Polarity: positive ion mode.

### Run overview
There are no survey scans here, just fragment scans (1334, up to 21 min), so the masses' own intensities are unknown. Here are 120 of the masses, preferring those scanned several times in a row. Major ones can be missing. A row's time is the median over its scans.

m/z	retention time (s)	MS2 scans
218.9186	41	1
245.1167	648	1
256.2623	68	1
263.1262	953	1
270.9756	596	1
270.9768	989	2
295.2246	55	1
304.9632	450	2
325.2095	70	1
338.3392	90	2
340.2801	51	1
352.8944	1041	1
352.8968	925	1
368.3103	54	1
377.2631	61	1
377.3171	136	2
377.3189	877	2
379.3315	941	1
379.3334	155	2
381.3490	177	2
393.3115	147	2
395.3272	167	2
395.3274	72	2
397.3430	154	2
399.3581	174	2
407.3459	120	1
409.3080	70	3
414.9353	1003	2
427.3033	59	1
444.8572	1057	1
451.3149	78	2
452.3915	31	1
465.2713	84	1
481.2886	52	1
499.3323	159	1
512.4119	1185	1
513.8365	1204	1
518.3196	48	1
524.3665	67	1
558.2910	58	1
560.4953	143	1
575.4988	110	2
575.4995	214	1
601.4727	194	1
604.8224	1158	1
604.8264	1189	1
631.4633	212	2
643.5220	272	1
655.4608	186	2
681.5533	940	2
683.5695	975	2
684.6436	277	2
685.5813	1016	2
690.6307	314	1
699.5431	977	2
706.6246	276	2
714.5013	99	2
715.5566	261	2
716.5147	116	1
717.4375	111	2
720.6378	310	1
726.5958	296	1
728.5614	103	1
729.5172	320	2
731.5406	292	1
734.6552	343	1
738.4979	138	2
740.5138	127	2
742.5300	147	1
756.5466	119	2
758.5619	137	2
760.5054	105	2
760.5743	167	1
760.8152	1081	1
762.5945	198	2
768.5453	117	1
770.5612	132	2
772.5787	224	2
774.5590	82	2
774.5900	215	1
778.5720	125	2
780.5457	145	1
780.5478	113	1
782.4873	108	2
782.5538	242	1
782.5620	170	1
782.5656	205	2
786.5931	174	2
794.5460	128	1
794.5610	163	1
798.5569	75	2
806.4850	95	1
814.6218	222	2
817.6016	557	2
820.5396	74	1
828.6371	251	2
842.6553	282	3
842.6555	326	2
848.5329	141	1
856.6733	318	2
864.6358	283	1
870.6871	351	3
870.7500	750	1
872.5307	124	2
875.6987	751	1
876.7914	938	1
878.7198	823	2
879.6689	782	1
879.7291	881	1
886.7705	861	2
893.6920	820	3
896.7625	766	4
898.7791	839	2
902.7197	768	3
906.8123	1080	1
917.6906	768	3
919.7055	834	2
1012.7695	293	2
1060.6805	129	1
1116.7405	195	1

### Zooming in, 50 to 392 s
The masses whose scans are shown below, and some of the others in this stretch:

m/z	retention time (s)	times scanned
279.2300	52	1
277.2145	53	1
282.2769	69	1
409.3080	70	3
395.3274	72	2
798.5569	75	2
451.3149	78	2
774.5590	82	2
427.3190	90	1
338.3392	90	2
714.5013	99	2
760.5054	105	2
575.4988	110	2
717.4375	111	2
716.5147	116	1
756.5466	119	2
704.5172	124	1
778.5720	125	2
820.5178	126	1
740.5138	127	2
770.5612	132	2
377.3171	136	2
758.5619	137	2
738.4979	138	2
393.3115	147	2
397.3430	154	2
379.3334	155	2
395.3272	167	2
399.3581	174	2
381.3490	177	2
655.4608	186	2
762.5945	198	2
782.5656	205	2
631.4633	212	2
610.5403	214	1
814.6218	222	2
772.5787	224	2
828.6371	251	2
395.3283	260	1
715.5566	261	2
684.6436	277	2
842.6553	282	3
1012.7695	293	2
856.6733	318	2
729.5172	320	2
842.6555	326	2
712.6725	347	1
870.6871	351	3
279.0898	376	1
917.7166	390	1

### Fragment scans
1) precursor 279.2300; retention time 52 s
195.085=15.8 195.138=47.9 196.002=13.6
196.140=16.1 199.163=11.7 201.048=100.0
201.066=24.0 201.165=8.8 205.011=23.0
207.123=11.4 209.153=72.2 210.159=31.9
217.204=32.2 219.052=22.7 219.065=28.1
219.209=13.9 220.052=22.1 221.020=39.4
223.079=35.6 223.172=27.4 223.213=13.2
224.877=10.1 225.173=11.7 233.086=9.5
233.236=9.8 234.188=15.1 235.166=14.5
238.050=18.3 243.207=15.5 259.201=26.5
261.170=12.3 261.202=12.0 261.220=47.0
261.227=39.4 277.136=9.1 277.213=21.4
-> Losses from the precursor: 2 H2O to 243.207, C2H4O2 to 219.209.

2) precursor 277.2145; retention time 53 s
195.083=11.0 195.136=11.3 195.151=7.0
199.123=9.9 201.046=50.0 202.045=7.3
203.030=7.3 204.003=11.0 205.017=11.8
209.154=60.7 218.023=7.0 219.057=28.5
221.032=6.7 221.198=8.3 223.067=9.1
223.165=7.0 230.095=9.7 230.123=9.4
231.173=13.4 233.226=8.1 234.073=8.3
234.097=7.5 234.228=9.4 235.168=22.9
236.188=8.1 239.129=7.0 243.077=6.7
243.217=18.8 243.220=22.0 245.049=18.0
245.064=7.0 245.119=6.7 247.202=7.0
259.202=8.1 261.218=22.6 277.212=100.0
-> Losses from the precursor: H2O to 259.202, CH2O to 247.202, C3H6 to 235.168, C2H6O to 231.173.

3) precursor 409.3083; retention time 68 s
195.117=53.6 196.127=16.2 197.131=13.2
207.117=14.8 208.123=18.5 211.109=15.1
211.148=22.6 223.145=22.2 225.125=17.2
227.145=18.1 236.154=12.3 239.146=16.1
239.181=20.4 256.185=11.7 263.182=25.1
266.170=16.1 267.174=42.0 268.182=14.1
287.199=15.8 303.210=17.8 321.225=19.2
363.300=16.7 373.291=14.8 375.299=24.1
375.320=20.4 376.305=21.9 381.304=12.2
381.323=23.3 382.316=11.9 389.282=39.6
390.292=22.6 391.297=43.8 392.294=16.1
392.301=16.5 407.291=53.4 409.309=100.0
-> Losses from the precursor: H2O to 391.297, CH2O2 to 363.300. Candidate ion formulas, none certain: C23H41N2O4+, score 0.81. If right, neutral C23H40N2O4, [M+H]+. Assuming C23H41N2O4+: fragments: 391.297 C23H39N2O3+, 363.300 C22H39N2O2+, 287.199 C14H27N2O4+, 263.182 C20H23+, 225.125 C11H17N2O3+, 223.145 C12H19N2O2+, 211.148 C16H19+, 211.109 C10H15N2O3+, 207.117 C16H15+, 197.131 C15H17+, 195.117 C15H15+.

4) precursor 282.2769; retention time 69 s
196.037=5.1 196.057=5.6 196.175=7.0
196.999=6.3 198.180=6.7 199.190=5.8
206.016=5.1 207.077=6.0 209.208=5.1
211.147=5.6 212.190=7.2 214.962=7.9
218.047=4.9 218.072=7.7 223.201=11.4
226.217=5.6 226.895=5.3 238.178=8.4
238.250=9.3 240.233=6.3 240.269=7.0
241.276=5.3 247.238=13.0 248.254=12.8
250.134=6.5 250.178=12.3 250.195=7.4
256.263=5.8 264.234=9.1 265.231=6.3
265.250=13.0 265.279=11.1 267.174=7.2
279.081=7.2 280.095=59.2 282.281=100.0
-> Losses from the precursor: NH3 to 265.250, H2O + NH3 to 247.238, C3H9N to 223.201.

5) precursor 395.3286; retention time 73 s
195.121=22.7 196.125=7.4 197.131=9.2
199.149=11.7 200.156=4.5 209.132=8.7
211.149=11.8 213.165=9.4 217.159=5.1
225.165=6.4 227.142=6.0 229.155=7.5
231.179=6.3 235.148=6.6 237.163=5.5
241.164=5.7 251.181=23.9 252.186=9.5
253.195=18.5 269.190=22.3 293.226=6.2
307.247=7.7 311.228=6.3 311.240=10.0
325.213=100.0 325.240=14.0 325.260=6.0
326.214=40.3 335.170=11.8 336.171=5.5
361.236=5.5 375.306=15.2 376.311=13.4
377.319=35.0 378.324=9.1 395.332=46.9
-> Best ion formula, uncertain: C28H43O+.

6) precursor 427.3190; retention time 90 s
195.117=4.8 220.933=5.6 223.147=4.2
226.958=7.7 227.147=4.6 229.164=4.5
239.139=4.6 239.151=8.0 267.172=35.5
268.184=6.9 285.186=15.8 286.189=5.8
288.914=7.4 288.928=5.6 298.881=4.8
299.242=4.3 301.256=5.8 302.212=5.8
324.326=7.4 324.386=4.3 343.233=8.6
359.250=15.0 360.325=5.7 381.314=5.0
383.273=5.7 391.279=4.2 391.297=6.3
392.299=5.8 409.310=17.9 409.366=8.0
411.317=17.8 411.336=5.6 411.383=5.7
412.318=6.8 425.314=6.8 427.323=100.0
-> Losses from the precursor: 2 H2O to 391.297, C5H8 to 359.250.

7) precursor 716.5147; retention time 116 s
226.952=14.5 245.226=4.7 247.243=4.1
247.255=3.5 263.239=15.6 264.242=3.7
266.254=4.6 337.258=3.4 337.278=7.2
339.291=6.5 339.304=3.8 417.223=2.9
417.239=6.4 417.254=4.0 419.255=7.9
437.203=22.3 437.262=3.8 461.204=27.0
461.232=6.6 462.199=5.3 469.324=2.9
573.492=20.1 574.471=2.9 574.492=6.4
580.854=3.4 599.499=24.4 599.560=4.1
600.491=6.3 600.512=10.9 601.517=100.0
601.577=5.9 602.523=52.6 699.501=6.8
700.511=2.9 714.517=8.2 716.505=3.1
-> Candidate ion formulas, none certain: C42H70NO8+, score 0.30.

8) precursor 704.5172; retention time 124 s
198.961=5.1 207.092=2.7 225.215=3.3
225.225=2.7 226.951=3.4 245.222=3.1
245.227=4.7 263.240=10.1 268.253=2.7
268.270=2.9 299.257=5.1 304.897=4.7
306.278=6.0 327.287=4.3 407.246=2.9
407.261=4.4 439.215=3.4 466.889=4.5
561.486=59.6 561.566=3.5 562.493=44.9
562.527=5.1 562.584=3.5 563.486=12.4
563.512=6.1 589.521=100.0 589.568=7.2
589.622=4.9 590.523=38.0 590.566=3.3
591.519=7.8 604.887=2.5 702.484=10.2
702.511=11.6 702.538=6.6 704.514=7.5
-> Candidate ion formulas, none certain: C41H70NO8+, score 0.34.

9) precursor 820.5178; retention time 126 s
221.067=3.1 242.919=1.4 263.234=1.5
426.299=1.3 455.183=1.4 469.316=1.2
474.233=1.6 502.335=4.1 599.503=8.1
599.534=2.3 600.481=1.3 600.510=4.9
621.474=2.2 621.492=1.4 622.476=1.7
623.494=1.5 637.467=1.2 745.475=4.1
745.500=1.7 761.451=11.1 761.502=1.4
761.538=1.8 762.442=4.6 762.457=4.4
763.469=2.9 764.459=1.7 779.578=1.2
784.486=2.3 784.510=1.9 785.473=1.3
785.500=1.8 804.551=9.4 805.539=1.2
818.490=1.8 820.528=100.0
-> Losses from the precursor: H2O + NH3 to 785.473, 2 H2O to 784.486, C2H5NO2 to 745.475.

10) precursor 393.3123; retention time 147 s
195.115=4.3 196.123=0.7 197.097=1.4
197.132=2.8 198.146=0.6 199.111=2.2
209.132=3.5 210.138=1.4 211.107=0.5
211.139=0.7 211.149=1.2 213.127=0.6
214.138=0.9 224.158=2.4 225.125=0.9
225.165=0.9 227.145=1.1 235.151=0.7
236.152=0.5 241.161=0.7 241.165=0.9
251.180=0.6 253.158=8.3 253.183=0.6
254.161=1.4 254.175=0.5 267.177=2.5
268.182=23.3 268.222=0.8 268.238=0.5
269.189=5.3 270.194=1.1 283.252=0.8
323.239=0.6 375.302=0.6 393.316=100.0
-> Candidate ion formulas, none certain: C23H41N2O3+, score 0.77. If right, neutral C23H40N2O3, [M+H]+. Assuming C23H41N2O3+: fragment formulas: 269.189 C14H25N2O3+, 253.158 C13H21N2O3+, 211.149 C16H19+, 209.132 C16H17+, 199.111 C14H15O+, 197.132 C15H17+, 197.097 C14H13O+, 195.115 C15H15+.

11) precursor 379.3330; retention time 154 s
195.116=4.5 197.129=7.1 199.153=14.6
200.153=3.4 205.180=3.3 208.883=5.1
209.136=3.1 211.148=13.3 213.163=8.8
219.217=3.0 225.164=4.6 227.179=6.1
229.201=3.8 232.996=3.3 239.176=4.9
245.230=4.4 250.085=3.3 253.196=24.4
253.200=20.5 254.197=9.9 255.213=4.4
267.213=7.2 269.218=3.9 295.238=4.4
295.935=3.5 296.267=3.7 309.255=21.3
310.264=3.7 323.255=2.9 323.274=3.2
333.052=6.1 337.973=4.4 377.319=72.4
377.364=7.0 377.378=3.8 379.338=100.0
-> Candidate ion formulas, none certain: C23H43N2O2+, score 0.11.

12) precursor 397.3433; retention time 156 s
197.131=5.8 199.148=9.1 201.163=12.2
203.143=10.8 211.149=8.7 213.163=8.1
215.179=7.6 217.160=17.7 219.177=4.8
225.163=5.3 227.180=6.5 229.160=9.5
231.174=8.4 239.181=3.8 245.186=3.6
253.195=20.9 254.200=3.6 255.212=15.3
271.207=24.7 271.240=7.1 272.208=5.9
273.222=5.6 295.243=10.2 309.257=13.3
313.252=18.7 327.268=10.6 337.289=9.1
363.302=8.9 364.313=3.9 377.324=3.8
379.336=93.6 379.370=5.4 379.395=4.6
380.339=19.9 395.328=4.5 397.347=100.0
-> Candidate ion formulas, none certain: C23H45N2O3+, score 0.78. If right, neutral C23H44N2O3, [M+H]+. Assuming C23H45N2O3+: peaks explained: 379.336 C23H43N2O2+, 363.302 C22H39N2O2+, 327.268 C18H35N2O3+, 313.252 C17H33N2O3+, 309.257 C18H33N2O2+, 225.163 C12H21N2O2+, 217.160 C15H21O+, 215.179 C16H23+, 213.163 C16H21+, 211.149 C16H19+, 203.143 C14H19O+, 201.163 C15H21+, 199.148 C15H19+, 197.131 C15H17+.

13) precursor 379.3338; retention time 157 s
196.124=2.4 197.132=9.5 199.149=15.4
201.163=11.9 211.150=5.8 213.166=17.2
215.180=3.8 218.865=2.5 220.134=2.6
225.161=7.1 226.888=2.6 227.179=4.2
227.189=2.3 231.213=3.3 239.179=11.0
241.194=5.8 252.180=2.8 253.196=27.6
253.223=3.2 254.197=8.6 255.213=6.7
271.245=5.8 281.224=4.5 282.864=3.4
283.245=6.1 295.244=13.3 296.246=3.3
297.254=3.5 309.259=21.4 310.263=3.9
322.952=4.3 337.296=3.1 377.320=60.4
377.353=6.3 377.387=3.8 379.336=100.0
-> Best ion formula, uncertain: C28H43+. (p = 0.72).
Annotated peaks: 197.132 C15H17+ | 199.149 C15H19+ | 201.163 C15H21+ | 211.150 C16H19+ | 213.166 C16H21+ | 215.180 C16H23+ | 227.179 C17H23+ | 231.213 C17H27+ | 239.179 C18H23+ | 241.194 C18H25+ | 253.196 C19H25+ | 255.213 C19H27+ | 271.245 C20H31+ | 281.224 C21H29+ (C7H14 lost) | 283.245 C21H31+ (C7H12 lost) | 295.244 C22H31+ (C6H12 lost) | 309.259 C23H33+ (C5H10 lost) | 379.336 C28H43+ precursor

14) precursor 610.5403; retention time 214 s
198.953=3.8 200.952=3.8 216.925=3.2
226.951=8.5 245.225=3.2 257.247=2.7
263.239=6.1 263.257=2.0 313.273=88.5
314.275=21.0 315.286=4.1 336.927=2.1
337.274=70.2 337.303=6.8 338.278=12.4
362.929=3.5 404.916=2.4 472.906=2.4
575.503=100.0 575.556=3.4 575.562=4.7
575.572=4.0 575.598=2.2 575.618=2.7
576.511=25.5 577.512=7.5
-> Tentative: DG 16:0_18:2 (C37H68O5, [M+NH4]+). Belongs to diacylglycerol.
Annotated peaks: 245.225 C18H29+ | 257.247 C16H33O2+ | 263.239 C18H31O+ | 313.273 C19H37O3+ | 315.286 C19H39O3+ | 337.274 C21H37O3+ | 575.503 C37H67O4+ (H2O + NH3 lost)

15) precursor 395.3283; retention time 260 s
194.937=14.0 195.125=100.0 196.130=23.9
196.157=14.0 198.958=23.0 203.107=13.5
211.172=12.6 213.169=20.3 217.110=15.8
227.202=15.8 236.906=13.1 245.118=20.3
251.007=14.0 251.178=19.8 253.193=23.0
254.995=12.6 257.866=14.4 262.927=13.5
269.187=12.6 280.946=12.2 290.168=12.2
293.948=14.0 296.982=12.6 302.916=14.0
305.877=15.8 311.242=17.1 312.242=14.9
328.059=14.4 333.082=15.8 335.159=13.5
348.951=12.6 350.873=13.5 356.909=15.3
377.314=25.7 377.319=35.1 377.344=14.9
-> Losses from the precursor: H2O to 377.314. Candidate ion formulas, none certain: C23H43N2O3+, score 0.62. If right, neutral C23H42N2O3, [M+H]+. Assuming C23H43N2O3+: assigned product ions: 377.319 C23H41N2O2+, 377.314 C23H41N2O2+, 269.187 C14H25N2O3+, 253.193 C14H25N2O2+, 251.178 C14H23N2O2+, 227.202 C14H27O2+, 203.107 C13H15O2+.

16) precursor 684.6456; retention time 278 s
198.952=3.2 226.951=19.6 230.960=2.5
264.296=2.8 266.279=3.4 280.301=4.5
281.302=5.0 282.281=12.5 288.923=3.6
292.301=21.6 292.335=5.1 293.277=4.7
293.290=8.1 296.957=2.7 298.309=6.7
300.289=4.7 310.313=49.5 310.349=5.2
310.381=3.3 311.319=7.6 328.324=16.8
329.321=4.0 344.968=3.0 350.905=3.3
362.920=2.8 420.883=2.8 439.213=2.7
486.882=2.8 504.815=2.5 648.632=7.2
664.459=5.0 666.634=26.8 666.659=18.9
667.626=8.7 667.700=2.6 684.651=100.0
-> Losses from the precursor: H2O to 666.634. Candidate ion formulas, none certain: C44H82N3O2+, score 0.48.

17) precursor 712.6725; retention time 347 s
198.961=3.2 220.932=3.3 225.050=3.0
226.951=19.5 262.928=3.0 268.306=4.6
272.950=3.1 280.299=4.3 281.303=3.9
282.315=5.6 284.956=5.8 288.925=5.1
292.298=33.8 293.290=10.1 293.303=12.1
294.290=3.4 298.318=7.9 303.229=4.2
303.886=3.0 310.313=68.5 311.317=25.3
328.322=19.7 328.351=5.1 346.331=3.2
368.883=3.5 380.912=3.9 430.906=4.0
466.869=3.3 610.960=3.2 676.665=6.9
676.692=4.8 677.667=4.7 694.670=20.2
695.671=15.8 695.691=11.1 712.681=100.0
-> Candidate ion formulas, none certain: C47H86NO3+, score 0.09.

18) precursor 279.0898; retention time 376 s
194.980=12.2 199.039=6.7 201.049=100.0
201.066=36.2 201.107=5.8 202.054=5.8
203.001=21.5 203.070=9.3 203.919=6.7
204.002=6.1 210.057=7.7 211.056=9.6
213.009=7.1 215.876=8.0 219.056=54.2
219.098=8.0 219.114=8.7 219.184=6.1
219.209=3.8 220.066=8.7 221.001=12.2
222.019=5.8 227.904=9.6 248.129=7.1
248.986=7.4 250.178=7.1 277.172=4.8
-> Candidate ion formulas, none certain: C14H16ClN2O2+, score 0.10.

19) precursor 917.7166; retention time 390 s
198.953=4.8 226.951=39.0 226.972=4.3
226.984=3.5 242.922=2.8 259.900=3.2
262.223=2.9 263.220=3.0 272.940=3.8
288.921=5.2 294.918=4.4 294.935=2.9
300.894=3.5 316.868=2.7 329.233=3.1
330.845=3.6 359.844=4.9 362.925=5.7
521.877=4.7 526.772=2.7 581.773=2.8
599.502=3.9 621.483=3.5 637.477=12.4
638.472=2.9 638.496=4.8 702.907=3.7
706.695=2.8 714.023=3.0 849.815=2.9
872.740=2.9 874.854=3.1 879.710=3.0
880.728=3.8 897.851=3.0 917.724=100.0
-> Best ion formula, uncertain: C57H98NaO7+. Another ion of the same compound would help confirm this.

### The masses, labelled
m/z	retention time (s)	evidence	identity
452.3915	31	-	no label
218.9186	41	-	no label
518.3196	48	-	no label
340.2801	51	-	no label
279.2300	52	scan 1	no label
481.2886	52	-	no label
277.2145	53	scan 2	no label
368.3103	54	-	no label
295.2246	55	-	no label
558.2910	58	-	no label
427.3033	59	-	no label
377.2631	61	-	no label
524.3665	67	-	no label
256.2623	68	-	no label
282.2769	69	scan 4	no label
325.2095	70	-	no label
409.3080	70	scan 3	no label
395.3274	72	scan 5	tentatively C28H43O+
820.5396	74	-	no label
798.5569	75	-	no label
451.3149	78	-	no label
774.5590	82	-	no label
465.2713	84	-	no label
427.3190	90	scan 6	no label
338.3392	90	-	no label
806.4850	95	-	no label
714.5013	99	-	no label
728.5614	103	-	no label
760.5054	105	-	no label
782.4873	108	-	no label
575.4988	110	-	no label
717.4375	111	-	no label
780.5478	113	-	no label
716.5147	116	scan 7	no label
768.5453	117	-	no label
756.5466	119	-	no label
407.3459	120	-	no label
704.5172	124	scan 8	no label
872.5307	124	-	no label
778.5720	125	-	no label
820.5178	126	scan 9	no label
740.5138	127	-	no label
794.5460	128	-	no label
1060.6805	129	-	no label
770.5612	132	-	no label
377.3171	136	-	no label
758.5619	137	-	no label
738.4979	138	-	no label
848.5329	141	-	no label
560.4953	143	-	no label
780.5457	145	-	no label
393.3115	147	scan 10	no label
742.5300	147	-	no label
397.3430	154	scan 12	no label
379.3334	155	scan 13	tentatively C28H43+
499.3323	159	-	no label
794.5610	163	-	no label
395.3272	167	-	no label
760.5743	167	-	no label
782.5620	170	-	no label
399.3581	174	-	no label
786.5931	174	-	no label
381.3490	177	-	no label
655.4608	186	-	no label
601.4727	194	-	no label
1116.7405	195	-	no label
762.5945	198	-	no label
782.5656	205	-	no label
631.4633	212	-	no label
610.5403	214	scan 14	tentatively DG 16:0_18:2 or an isomer, C37H68O5 [M+NH4]+
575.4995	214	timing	probably [M+H-H2O]+ of the molecule that gives 610.5403 (tentatively DG 16:0_18:2 or an isomer)
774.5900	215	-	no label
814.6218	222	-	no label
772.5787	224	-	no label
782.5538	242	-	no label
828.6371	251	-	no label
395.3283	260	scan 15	no label
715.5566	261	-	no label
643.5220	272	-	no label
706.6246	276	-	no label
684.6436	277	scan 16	no label
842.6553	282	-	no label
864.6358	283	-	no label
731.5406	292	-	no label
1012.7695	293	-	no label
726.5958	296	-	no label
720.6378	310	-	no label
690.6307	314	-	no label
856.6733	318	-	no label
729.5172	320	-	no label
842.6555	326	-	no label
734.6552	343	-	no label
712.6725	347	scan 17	no label
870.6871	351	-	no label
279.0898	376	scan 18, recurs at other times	no label (perhaps background, or a peak's tail)
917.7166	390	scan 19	tentatively C57H98NaO7+
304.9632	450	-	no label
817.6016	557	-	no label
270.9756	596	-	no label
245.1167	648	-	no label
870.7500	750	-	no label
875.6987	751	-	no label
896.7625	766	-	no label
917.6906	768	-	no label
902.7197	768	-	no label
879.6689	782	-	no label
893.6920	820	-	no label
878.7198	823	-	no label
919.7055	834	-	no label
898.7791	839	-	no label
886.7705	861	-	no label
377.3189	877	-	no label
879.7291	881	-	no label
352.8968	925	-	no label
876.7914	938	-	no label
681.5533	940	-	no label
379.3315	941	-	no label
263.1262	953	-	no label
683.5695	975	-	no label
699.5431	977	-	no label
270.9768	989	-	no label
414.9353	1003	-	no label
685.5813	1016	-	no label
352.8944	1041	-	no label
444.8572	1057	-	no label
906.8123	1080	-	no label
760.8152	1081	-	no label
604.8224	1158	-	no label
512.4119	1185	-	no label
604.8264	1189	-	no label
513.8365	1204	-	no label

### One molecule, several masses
- At 214 s, 2 masses probably come from one molecule, tentatively DG 16:0_18:2 or an isomer (C37H68O5): 610.5403 [M+NH4]+ and 575.4995 [M+H-H2O]+.